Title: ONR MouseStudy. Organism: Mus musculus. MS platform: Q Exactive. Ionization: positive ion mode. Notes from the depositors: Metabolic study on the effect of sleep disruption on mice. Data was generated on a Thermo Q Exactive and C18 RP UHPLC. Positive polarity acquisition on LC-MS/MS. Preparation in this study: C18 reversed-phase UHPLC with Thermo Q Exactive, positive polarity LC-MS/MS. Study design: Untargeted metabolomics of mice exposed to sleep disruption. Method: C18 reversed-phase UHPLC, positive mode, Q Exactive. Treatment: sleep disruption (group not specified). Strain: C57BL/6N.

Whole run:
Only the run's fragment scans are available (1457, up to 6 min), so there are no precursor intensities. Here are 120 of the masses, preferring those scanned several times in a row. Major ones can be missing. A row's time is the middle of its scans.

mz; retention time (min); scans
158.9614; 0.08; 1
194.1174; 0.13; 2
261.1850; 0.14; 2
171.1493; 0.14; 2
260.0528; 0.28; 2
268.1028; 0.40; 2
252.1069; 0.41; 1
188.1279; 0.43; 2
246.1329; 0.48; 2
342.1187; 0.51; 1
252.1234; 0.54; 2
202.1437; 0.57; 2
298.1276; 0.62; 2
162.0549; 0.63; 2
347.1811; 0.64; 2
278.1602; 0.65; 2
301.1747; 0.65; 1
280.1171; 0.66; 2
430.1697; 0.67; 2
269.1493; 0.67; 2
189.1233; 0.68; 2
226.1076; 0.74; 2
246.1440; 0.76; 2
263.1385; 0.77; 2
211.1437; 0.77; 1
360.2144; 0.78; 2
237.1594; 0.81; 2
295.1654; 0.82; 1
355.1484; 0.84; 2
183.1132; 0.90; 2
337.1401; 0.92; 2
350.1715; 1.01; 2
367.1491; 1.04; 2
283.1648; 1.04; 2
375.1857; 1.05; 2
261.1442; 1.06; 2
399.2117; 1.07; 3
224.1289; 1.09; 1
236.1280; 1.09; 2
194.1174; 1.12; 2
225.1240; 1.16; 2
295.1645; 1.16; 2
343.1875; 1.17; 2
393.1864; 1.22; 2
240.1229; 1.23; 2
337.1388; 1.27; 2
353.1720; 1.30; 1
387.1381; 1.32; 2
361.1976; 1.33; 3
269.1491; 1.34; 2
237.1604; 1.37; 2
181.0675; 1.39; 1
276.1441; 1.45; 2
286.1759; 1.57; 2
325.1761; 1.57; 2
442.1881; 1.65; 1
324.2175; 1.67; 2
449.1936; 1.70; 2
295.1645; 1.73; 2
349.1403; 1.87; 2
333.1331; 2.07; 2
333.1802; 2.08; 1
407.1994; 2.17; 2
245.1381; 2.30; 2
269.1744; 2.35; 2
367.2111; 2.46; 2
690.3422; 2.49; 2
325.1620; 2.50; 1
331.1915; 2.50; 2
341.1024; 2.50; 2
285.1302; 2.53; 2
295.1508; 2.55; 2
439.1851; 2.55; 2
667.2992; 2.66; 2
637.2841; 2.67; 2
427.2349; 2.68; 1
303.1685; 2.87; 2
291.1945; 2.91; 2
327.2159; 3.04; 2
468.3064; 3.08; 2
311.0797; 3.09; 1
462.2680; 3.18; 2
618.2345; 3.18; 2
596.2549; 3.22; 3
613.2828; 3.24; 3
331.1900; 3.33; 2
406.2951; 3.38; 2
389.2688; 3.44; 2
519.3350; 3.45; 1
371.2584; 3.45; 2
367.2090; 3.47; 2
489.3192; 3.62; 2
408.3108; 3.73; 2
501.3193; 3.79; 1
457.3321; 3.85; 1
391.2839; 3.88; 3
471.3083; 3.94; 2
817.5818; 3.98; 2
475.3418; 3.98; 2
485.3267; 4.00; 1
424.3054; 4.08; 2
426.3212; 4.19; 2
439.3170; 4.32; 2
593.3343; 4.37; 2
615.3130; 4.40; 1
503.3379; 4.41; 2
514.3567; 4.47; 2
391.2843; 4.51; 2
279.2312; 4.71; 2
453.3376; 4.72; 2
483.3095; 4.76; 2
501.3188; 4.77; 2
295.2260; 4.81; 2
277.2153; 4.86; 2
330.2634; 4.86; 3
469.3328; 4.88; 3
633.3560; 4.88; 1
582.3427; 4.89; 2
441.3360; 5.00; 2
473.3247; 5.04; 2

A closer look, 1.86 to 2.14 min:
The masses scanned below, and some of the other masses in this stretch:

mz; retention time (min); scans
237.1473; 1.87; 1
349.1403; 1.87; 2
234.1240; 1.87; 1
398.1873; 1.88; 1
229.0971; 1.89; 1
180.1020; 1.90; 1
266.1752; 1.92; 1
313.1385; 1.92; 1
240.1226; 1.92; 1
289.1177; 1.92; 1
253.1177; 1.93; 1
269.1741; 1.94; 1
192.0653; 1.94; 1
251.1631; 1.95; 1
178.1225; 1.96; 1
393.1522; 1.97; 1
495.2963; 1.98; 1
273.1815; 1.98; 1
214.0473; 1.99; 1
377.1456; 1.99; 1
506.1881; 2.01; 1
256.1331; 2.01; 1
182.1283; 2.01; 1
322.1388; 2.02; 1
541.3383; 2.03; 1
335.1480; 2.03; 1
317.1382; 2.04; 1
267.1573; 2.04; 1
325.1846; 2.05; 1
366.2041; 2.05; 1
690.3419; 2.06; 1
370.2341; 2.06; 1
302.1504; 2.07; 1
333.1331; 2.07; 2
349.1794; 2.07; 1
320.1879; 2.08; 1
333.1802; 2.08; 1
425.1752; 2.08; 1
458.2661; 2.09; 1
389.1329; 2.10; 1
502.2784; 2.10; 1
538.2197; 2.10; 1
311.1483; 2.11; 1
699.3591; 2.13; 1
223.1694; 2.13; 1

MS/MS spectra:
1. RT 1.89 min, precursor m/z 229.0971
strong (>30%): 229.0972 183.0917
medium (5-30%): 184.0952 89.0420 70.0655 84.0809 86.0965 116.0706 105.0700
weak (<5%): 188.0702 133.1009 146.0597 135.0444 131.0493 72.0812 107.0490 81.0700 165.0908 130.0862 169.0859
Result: Likely formula C13H12N2O2 ([M+H]+, ion C13H13N2O2+). (p = 0.77).
Peak assignments:
- 229.0972 = C13H13N2O2+ (precursor)
- 188.0702 = C11H10NO2+ (C2H3N lost)
- 183.0917 = C12H11N2+ (CH2O2 lost)
- 146.0597 = C9H8NO+ (C4H5NO lost)
- 135.0444 = C8H7O2+ (C5H6N2 lost)
- 105.0700 = C8H9+
- 70.0655 = C4H8N+

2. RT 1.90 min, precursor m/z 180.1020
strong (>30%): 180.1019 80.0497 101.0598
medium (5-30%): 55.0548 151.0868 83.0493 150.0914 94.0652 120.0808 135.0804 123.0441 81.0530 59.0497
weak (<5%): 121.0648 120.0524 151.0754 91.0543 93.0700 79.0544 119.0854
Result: Composition C10H14NO2+; not identified further. (p = 0.99).
Chance of each structure for C10H14NO2 [M]+:
- carboxybutylpyridinium, O=C(O)CCCC[n+]1ccccc1, p=0.16
- other, p=0.84
Peak assignments:
- 180.1019 = C10H14NO2+ (precursor)
- 151.0754 = C9H11O2+ (CH3N lost)
- 150.0914 = C9H12NO+ (CH2O lost)
- 135.0804 = C9H11O+ (CH3NO lost)
- 123.0441 = C7H7O2+ (C3H7N lost)
- 121.0648 = C8H9O+ (C2H5NO lost)
- 120.0808 = C8H10N+ (C2H4O2 lost)
- 101.0598 = C5H9O2+ (C5H5N lost)
- 94.0652 = C6H8N+ (C4H6O2 lost)
- 83.0493 = C5H7O+ (C5H7NO lost)
- 80.0497 = C5H6N+
- 59.0497 = C3H7O+
- 55.0548 = C4H7+

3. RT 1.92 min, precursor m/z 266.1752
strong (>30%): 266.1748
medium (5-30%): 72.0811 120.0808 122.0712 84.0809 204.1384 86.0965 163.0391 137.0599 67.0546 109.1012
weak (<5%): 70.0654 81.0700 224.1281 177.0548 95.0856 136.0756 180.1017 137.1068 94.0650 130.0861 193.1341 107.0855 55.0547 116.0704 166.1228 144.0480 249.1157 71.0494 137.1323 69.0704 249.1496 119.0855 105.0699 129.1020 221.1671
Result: Composition C15H24NO3+; not identified further. (p = 0.99).
Peak assignments:
- 266.1748 = C15H24NO3+ (precursor)
- 249.1496 = C15H21O3+ (NH3 lost)
- 224.1281 = C12H18NO3+ (C3H6 lost)
- 204.1384 = C13H18NO+ (C2H6O2 lost)
- 180.1017 = C10H14NO2+ (C5H10O lost)
- 166.1228 = C10H16NO+
- 137.1323 = C10H17+
- 137.0599 = C8H9O2+
- 136.0756 = C8H10NO+
- 130.0861 = C6H12NO2+
- 120.0808 = C8H10N+
- 119.0855 = C9H11+
- 116.0704 = C5H10NO2+
- 109.1012 = C8H13+
- 107.0855 = C8H11+
- 105.0699 = C8H9+
- 95.0856 = C7H11+
- 94.0650 = C6H8N+
- 86.0965 = C5H12N+
- 84.0809 = C5H10N+
- 81.0700 = C6H9+
- 72.0811 = C4H10N+
- 71.0494 = C4H7O+
- 70.0654 = C4H8N+
- 69.0704 = C5H9+
- 67.0546 = C5H7+
- 55.0547 = C4H7+

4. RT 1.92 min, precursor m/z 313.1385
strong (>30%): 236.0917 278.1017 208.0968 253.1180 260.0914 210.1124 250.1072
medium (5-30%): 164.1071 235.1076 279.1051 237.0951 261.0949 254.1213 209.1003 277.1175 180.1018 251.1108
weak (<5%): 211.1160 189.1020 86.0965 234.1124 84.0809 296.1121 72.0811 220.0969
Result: Composition C14H21N2O6+; not identified further. (p = 0.99).
Peak assignments:
- 278.1017 = C14H16NO5+ (H2O + NH3 lost)
- 277.1175 = C14H17N2O4+ (2 H2O lost)
- 260.0914 = C14H14NO4+ (2 H2O + NH3 lost)
- 253.1180 = C12H17N2O4+ (C2H4O2 lost)
- 250.1072 = C13H16NO4+ (CH5NO2 lost)
- 236.0917 = C12H14NO4+ (C2H7NO2 lost)
- 235.1076 = C12H15N2O3+ (C2H6O3 lost)
- 210.1124 = C11H16NO3+
- 208.0968 = C11H14NO3+
- 189.1020 = C11H13N2O+
- 180.1018 = C10H14NO2+
- 164.1071 = C10H14NO+

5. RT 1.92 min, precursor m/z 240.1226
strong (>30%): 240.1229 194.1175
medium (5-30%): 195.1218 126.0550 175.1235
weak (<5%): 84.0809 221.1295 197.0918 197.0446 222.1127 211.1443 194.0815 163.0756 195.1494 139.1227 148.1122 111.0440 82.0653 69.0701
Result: Likely formula C12H17NO4 ([M+H]+, ion C12H18NO4+). (p = 0.97). Class: Carboxylic acids and derivatives.
Peak assignments:
- 240.1229 = C12H18NO4+ (precursor)
- 222.1127 = C12H16NO3+ (H2O lost)
- 194.1175 = C11H16NO2+ (CH2O2 lost)
- 194.0815 = C10H12NO3+ (C2H6O lost)
- 163.0756 = C10H11O2+ (C2H7NO2 lost)
- 126.0550 = C6H8NO2+
- 84.0809 = C5H10N+

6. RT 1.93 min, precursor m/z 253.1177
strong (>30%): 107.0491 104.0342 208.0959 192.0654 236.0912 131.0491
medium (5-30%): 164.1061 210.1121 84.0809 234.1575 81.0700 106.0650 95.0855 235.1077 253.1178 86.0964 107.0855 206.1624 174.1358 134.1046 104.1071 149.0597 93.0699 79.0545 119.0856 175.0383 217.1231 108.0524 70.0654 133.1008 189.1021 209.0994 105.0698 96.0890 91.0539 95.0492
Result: Composition C12H17N2O4+; not identified further. (p = 0.99). Class: Carboxylic acids and derivatives.
Peak assignments:
- 253.1178 = C12H17N2O4+ (precursor)
- 236.0912 = C12H14NO4+ (NH3 lost)
- 235.1077 = C12H15N2O3+ (H2O lost)
- 210.1121 = C11H16NO3+ (HNCO lost)
- 208.0959 = C11H14NO3+ (CH3NO lost)
- 192.0654 = C10H10NO3+ (C2H7NO lost)
- 189.1021 = C11H13N2O+ (CH2O2 + H2O lost)
- 175.0383 = C10H7O3+
- 164.1061 = C10H14NO+ (C2H3NO3 lost)
- 149.0597 = C9H9O2+
- 131.0491 = C9H7O+
- 119.0856 = C9H11+
- 107.0855 = C8H11+
- 107.0491 = C7H7O+
- 106.0650 = C7H8N+
- 105.0698 = C8H9+
- 104.0342 = C3H6NO3+
- 95.0855 = C7H11+
- 95.0492 = C6H7O+
- 93.0699 = C7H9+
- 91.0539 = C7H7+
- 86.0964 = C5H12N+
- 84.0809 = C5H10N+
- 81.0700 = C6H9+
- 79.0545 = C6H7+
- 70.0654 = C4H8N+

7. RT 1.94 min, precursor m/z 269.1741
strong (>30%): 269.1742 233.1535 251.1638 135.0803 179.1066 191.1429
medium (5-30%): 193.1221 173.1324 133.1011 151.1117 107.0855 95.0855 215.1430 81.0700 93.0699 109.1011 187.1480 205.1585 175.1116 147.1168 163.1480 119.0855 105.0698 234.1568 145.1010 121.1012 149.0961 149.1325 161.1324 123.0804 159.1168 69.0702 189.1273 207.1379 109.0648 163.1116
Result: Likely formula C15H24O4 ([M+H]+, ion C15H25O4+). (p = 0.89).
Chance of each structure for C15H24O4 [M+H]+:
- Deoxydihydro-artemisinin, CC1CCC2C(C)C(O)OC3OC4(C)CCC1C32O4, p=0.10
- CC1CCC2C(C)COC3OC4(C)CCC1C32OO4, p=0.03
- other, p=0.87
Peak assignments:
- 269.1742 = C15H25O4+ (precursor)
- 251.1638 = C15H23O3+ (H2O lost)
- 233.1535 = C15H21O2+ (2 H2O lost)
- 215.1430 = C15H19O+ (3 H2O lost)
- 207.1379 = C13H19O2+ (C2H6O2 lost)
- 205.1585 = C14H21O+ (CH2O2 + H2O lost)
- 193.1221 = C12H17O2+ (C3H8O2 lost)
- 191.1429 = C13H19O+ (C2H6O3 lost)
- 189.1273 = C13H17O+
- 187.1480 = C14H19+
- 179.1066 = C11H15O2+ (C4H10O2 lost)
- 175.1116 = C12H15O+
- 173.1324 = C13H17+
- 163.1480 = C12H19+
- 163.1116 = C11H15O+
- 161.1324 = C12H17+
- 159.1168 = C12H15+
- 151.1117 = C10H15O+
- 149.1325 = C11H17+
- 149.0961 = C10H13O+
- 147.1168 = C11H15+
- 145.1010 = C11H13+
- 135.0803 = C9H11O+
- 123.0804 = C8H11O+
- 119.0855 = C9H11+
- 109.1011 = C8H13+
- 109.0648 = C7H9O+
- 107.0855 = C8H11+
- 105.0698 = C8H9+
- 95.0855 = C7H11+
- 93.0699 = C7H9+
- 81.0700 = C6H9+
- 69.0702 = C5H9+

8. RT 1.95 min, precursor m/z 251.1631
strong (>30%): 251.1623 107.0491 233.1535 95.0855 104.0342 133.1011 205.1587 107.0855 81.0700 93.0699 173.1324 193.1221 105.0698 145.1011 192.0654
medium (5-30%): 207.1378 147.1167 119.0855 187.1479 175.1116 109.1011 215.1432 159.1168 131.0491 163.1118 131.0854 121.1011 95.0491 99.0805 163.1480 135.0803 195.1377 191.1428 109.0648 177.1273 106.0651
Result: Appears at about the same time as scan 7, and the two masses fit one molecule, C15H24O4, as [M+H]+ there and [M+H-H2O]+ here. So this ion is probably C15H23O3+.
Peak assignments:
- 251.1623 = C15H23O3+ (precursor)
- 233.1535 = C15H21O2+ (H2O lost)
- 215.1432 = C15H19O+ (2 H2O lost)
- 205.1587 = C14H21O+ (CH2O2 lost)
- 191.1428 = C13H19O+ (C2H4O2 lost)
- 175.1116 = C12H15O+ (C3H8O2 lost)
- 173.1324 = C13H17+ (C2H6O3 lost)
- 163.1118 = C11H15O+ (C4H8O2 lost)
- 159.1168 = C12H15+ (C3H8O3 lost)
- 147.1167 = C11H15+
- 145.1011 = C11H13+
- 135.0803 = C9H11O+
- 131.0854 = C10H11+
- 131.0491 = C9H7O+
- 119.0855 = C9H11+
- 109.1011 = C8H13+
- 109.0648 = C7H9O+
- 107.0855 = C8H11+
- 107.0491 = C7H7O+
- 105.0698 = C8H9+
- 99.0805 = C6H11O+
- 95.0855 = C7H11+
- 95.0491 = C6H7O+
- 93.0699 = C7H9+
- 81.0700 = C6H9+

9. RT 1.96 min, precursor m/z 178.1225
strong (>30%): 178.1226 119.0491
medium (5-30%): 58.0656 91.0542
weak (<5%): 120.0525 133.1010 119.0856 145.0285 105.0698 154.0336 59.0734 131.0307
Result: Composition C11H16NO+; not identified further. (p = 1.00).
Chance of each structure for C11H16NO [M]+:
- (2-formylphenyl)methyl-trimethylazanium, C[N+](C)(C)Cc1ccccc1C=O, p=0.16
- trimethyl(phenacyl)azanium, C[N+](C)(C)CC(=O)c1ccccc1, p=0.09
- (3-formylphenyl)methyl-trimethylazanium, C[N+](C)(C)Cc1cccc(C=O)c1, p=0.06
- other, p=0.69
Peak assignments:
- 178.1226 = C11H16NO+ (precursor)
- 119.0856 = C9H11+ (C2H5NO lost)
- 119.0491 = C8H7O+ (C3H9N lost)
- 105.0698 = C8H9+ (C3H7NO lost)
- 91.0542 = C7H7+ (C4H9NO lost)
- 58.0656 = C3H8N+

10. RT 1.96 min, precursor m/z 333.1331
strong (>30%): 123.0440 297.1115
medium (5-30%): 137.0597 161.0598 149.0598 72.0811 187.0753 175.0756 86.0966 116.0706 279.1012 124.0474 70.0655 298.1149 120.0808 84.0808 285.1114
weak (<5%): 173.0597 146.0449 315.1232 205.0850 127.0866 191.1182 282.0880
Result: Likely formula C18H20O6 ([M+H]+, ion C18H21O6+). (p = 0.98).
Peak assignments:
- 297.1115 = C18H17O4+ (2 H2O lost)
- 285.1114 = C17H17O4+ (CH4O2 lost)
- 279.1012 = C18H15O3+ (3 H2O lost)
- 187.0753 = C12H11O2+
- 175.0756 = C11H11O2+
- 173.0597 = C11H9O2+
- 161.0598 = C10H9O2+
- 149.0598 = C9H9O2+
- 137.0597 = C8H9O2+
- 123.0440 = C7H7O2+

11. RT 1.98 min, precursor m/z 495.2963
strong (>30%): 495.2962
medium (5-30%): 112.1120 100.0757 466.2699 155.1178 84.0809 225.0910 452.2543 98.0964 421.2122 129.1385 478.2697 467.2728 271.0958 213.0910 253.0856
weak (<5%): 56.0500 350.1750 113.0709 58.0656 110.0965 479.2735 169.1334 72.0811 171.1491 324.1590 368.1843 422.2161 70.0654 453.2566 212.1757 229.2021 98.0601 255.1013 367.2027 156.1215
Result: Likely formula C28H38N4O4 ([M+H]+, ion C28H39N4O4+). (p = 0.98). Class: Macrolactams.
Chance of each structure for C28H38N4O4 [M+H]+:
- O=C1CC2NCCCNCCCCN(CCCN1)C(=O)CCc1ccc(O)c(c1)Oc1ccc2cc1 (in silico), p=0.18
- other, p=0.82
Peak assignments:
- 495.2962 = C28H39N4O4+ (precursor)
- 478.2697 = C28H36N3O4+ (NH3 lost)
- 466.2699 = C27H36N3O4+ (CH3N lost)
- 452.2543 = C26H34N3O4+ (C2H5N lost)
- 421.2122 = C25H29N2O4+ (C3H10N2 lost)
- 367.2027 = C22H27N2O3+
- 350.1750 = C22H24NO3+
- 324.1590 = C20H22NO3+
- 271.0958 = C16H15O4+
- 255.1013 = C16H15O3+
- 253.0856 = C16H13O3+
- 229.2021 = C11H25N4O+
- 225.0910 = C15H13O2+
- 213.0910 = C14H13O2+
- 212.1757 = C11H22N3O+
- 171.1491 = C9H19N2O+
- 169.1334 = C9H17N2O+
- 155.1178 = C8H15N2O+
- 129.1385 = C7H17N2+
- 113.0709 = C5H9N2O+
- 112.1120 = C7H14N+
- 110.0965 = C7H12N+
- 100.0757 = C5H10NO+
- 98.0964 = C6H12N+
- 98.0601 = C5H8NO+
- 84.0809 = C5H10N+
- 72.0811 = C4H10N+
- 70.0654 = C4H8N+
- 58.0656 = C3H8N+
- 56.0500 = C3H6N+

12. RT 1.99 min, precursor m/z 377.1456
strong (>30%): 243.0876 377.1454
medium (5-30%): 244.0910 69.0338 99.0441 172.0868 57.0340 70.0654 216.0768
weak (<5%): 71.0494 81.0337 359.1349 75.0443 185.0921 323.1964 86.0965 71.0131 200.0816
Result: [M+H]+ of Riboflavin (C17H20N4O6); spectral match. Cc1cc2nc3c(O)nc(=O)nc-3n(CC(O)C(O)C(O)CO)c2cc1C.
Peak assignments:
- 377.1454 = C17H21N4O6+ (precursor)
- 359.1349 = C17H19N4O5+ (H2O lost)
- 216.0768 = C11H10N3O2+
- 200.0816 = C11H10N3O+
- 172.0868 = C10H10N3+
- 99.0441 = C5H7O2+
- 81.0337 = C5H5O+
- 75.0443 = C3H7O2+
- 71.0494 = C4H7O+
- 71.0131 = C3H3O2+
- 69.0338 = C4H5O+
- 57.0340 = C3H5O+

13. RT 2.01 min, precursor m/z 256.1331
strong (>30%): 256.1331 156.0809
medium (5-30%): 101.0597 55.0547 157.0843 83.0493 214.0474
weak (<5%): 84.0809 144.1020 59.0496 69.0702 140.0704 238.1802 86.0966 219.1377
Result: Likely formula C16H18NO2 ([M]+, ion C16H18NO2+). (p = 0.92).
Chance of each structure for C16H18NO2 [M]+:
- O=C(O)CCCC[n+]1ccc(-c2ccccc2)cc1 (in silico), p=0.20
- other, p=0.80
Peak assignments:
- 256.1331 = C16H18NO2+ (precursor)
- 156.0809 = C11H10N+
- 101.0597 = C5H9O2+
- 84.0809 = C5H10N+
- 83.0493 = C5H7O+
- 59.0496 = C3H7O+
- 55.0547 = C4H7+

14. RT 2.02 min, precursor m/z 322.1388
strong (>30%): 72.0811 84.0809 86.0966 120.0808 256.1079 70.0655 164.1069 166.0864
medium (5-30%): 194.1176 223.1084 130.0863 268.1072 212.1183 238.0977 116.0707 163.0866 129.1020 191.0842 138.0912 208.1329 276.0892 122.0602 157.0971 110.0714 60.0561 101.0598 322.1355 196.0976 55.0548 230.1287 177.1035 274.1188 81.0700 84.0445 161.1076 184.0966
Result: Neutral losses: 3 H2O to 268.1072. By mass alone: 120.0808 C8H10N+, 116.0707 C5H10NO2+, 86.0966 C5H12N+, 84.0809 C5H10N+, 84.0445 C4H6NO+, 81.0700 C6H9+, 72.0811 C4H10N+, 70.0655 C4H8N+, 55.0548 C4H7+. Possible markers: 120.0808 (phenylalanine immonium), 86.0966 (leucine or isoleucine immonium), 84.0809 (lysine or pipecolate immonium). Formula candidates: C15H20N3O5+, score 0.40. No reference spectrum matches.

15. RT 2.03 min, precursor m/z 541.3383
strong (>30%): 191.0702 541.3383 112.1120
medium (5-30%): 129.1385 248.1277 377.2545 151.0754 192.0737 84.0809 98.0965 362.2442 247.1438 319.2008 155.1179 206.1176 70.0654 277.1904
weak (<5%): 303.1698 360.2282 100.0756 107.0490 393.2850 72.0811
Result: Likely formula C30H44N4O5 ([M+H]+, ion C30H45N4O5+). (p = 0.90).
Peak assignments:
- 541.3383 = C30H45N4O5+ (precursor)
- 377.2545 = C20H33N4O3+
- 362.2442 = C20H32N3O3+
- 319.2008 = C18H27N2O3+
- 303.1698 = C17H23N2O3+
- 277.1904 = C16H25N2O2+
- 248.1277 = C14H18NO3+
- 247.1438 = C14H19N2O2+
- 206.1176 = C12H16NO2+
- 191.0702 = C11H11O3+
- 155.1179 = C8H15N2O+
- 151.0754 = C9H11O2+
- 129.1385 = C7H17N2+
- 112.1120 = C7H14N+
- 98.0965 = C6H12N+
- 84.0809 = C5H10N+
- 70.0654 = C4H8N+

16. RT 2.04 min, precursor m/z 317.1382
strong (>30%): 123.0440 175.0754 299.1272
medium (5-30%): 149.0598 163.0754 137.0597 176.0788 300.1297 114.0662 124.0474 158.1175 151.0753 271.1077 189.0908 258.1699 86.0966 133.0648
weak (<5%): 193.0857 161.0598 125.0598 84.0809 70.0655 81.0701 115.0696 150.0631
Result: Composition C18H21O5+; not identified further. (p = 1.00).
Peak assignments:
- 299.1272 = C18H19O4+ (H2O lost)
- 193.0857 = C11H13O3+
- 189.0908 = C12H13O2+
- 175.0754 = C11H11O2+
- 163.0754 = C10H11O2+
- 161.0598 = C10H9O2+
- 151.0753 = C9H11O2+
- 149.0598 = C9H9O2+
- 137.0597 = C8H9O2+
- 133.0648 = C9H9O+
- 125.0598 = C7H9O2+
- 123.0440 = C7H7O2+

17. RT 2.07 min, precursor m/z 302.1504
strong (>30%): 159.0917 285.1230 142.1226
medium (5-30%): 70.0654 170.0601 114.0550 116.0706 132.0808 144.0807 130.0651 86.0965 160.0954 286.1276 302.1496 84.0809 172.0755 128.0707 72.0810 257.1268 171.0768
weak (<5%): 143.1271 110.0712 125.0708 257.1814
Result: trp-pro, NC(Cc1c[nH]c2ccccc12)C(=O)N1CCCC1C(=O)O or a close isomer (C16H19N3O3, [M+H]+). (p = 0.90). Class: Carboxylic acids and derivatives.
Peak assignments:
- 302.1496 = C16H20N3O3+ (precursor)
- 285.1230 = C16H17N2O3+ (NH3 lost)
- 257.1268 = C15H17N2O2+ (CH3NO lost)
- 172.0755 = C11H10NO+
- 171.0768 = C7H11N2O3+
- 170.0601 = C11H8NO+
- 159.0917 = C10H11N2+
- 144.0807 = C10H10N+
- 142.1226 = C8H16NO+
- 132.0808 = C9H10N+
- 130.0651 = C9H8N+
- 128.0707 = C6H10NO2+
- 116.0706 = C5H10NO2+
- 114.0550 = C5H8NO2+
- 86.0965 = C5H12N+
- 84.0809 = C5H10N+
- 72.0810 = C4H10N+
- 70.0654 = C4H8N+

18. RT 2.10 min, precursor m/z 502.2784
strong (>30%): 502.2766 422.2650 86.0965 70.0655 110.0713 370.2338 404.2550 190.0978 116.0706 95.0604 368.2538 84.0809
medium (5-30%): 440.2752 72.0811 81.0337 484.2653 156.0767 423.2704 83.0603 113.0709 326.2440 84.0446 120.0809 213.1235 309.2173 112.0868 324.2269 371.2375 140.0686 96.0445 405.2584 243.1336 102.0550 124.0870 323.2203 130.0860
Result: By mass alone: 120.0809 C8H10N+, 116.0706 C5H10NO2+, 113.0709 C5H9N2O+, 102.0550 C4H8NO2+, 95.0604 C5H7N2+, 86.0965 C5H12N+, 84.0809 C5H10N+, 84.0446 C4H6NO+, 83.0603 C4H7N2+, 72.0811 C4H10N+, 70.0655 C4H8N+. Possible markers: 120.0809 (phenylalanine immonium), 86.0965 (leucine or isoleucine immonium), 84.0809 (lysine or pipecolate immonium). No confident formula. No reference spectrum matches.

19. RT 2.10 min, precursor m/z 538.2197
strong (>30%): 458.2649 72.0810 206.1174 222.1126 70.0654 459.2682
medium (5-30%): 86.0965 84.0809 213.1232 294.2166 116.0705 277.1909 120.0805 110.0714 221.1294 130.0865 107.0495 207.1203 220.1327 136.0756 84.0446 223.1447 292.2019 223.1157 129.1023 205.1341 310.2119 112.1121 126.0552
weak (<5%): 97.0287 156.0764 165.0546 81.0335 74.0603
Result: Likely formula C25H35N3O8S ([M+H]+, ion C25H36N3O8S+). (p = 0.91).
Peak assignments:
- 458.2649 = C25H36N3O5+ (SO3 lost)
- 310.2119 = C16H28N3O3+
- 294.2166 = C16H28N3O2+
- 292.2019 = C16H26N3O2+
- 277.1909 = C16H25N2O2+
- 223.1447 = C12H19N2O2+
- 222.1126 = C12H16NO3+
- 221.1294 = C12H17N2O2+
- 220.1327 = C13H18NO2+
- 213.1232 = C10H17N2O3+
- 206.1174 = C12H16NO2+
- 205.1341 = C12H17N2O+
- 156.0764 = C6H10N3O2+
- 136.0756 = C8H10NO+
- 130.0865 = C6H12NO2+
- 129.1023 = C6H13N2O+
- 126.0552 = C6H8NO2+
- 120.0805 = C8H10N+
- 116.0705 = C5H10NO2+
- 112.1121 = C7H14N+
- 110.0714 = C5H8N3+
- 107.0495 = C7H7O+
- 97.0287 = C5H5O2+
- 86.0965 = C5H12N+
- 84.0809 = C5H10N+
- 84.0446 = C4H6NO+
- 72.0810 = C4H10N+
- 70.0654 = C4H8N+

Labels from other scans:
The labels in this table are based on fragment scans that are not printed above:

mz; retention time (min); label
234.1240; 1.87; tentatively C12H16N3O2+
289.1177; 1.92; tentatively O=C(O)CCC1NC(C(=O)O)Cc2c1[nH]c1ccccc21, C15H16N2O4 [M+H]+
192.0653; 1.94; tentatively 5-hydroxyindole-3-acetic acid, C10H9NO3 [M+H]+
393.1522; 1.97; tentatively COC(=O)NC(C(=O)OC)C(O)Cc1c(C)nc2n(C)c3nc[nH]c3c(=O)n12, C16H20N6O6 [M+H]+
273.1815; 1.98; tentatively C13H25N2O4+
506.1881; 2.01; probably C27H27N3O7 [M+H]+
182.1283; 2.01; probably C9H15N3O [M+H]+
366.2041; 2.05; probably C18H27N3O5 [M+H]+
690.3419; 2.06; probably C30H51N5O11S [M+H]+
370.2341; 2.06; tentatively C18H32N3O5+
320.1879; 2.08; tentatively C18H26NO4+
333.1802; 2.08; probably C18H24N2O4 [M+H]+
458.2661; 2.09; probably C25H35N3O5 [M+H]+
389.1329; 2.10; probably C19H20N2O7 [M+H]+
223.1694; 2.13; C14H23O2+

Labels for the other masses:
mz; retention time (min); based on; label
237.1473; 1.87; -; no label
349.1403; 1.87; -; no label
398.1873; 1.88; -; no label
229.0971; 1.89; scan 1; probably C13H12N2O2 [M+H]+
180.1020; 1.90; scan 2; C10H14NO2+
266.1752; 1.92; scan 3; C15H24NO3+
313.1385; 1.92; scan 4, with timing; C14H21N2O6+, though it may just be [M+2Na-H]+ of the molecule that gives 269.1741 (C15H24O4)
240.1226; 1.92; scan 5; probably C12H17NO4 [M+H]+
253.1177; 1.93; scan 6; C12H17N2O4+
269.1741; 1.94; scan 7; probably C15H24O4 [M+H]+
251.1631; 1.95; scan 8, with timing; probably [M+H-H2O]+ of the molecule that gives 269.1741 (C15H24O4)
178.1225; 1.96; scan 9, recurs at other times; C11H16NO+ (perhaps background, or a peak's tail)
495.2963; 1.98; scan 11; probably C28H38N4O4 [M+H]+
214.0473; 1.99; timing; probably [M+Na]+ of the molecule that gives 192.0653 (tentatively 5-hydroxyindole-3-acetic acid)
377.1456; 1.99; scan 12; putatively Riboflavin, C17H20N4O6 [M+H]+
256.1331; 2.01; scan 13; probably C16H18NO2 [M]+
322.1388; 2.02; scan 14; no label
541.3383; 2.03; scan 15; probably C30H44N4O5 [M+H]+
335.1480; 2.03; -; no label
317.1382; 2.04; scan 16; C18H21O5+
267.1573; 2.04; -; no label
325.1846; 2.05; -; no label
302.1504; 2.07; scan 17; trp-pro or an isomer, C16H19N3O3 [M+H]+
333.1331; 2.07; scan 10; probably C18H20O6 [M+H]+
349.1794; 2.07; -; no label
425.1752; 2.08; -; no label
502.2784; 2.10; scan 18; no label
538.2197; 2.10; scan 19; probably C25H35N3O8S [M+H]+
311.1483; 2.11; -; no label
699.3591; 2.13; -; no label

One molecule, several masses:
- At 1.94 min, 2 masses probably come from one molecule, C15H24O4: 269.1741 [M+H]+ and 251.1631 [M+H-H2O]+.
- At 1.94 min, 2 masses probably come from one molecule, tentatively 5-hydroxyindole-3-acetic acid (C10H9NO3): 192.0653 [M+H]+ and 214.0473 [M+Na]+.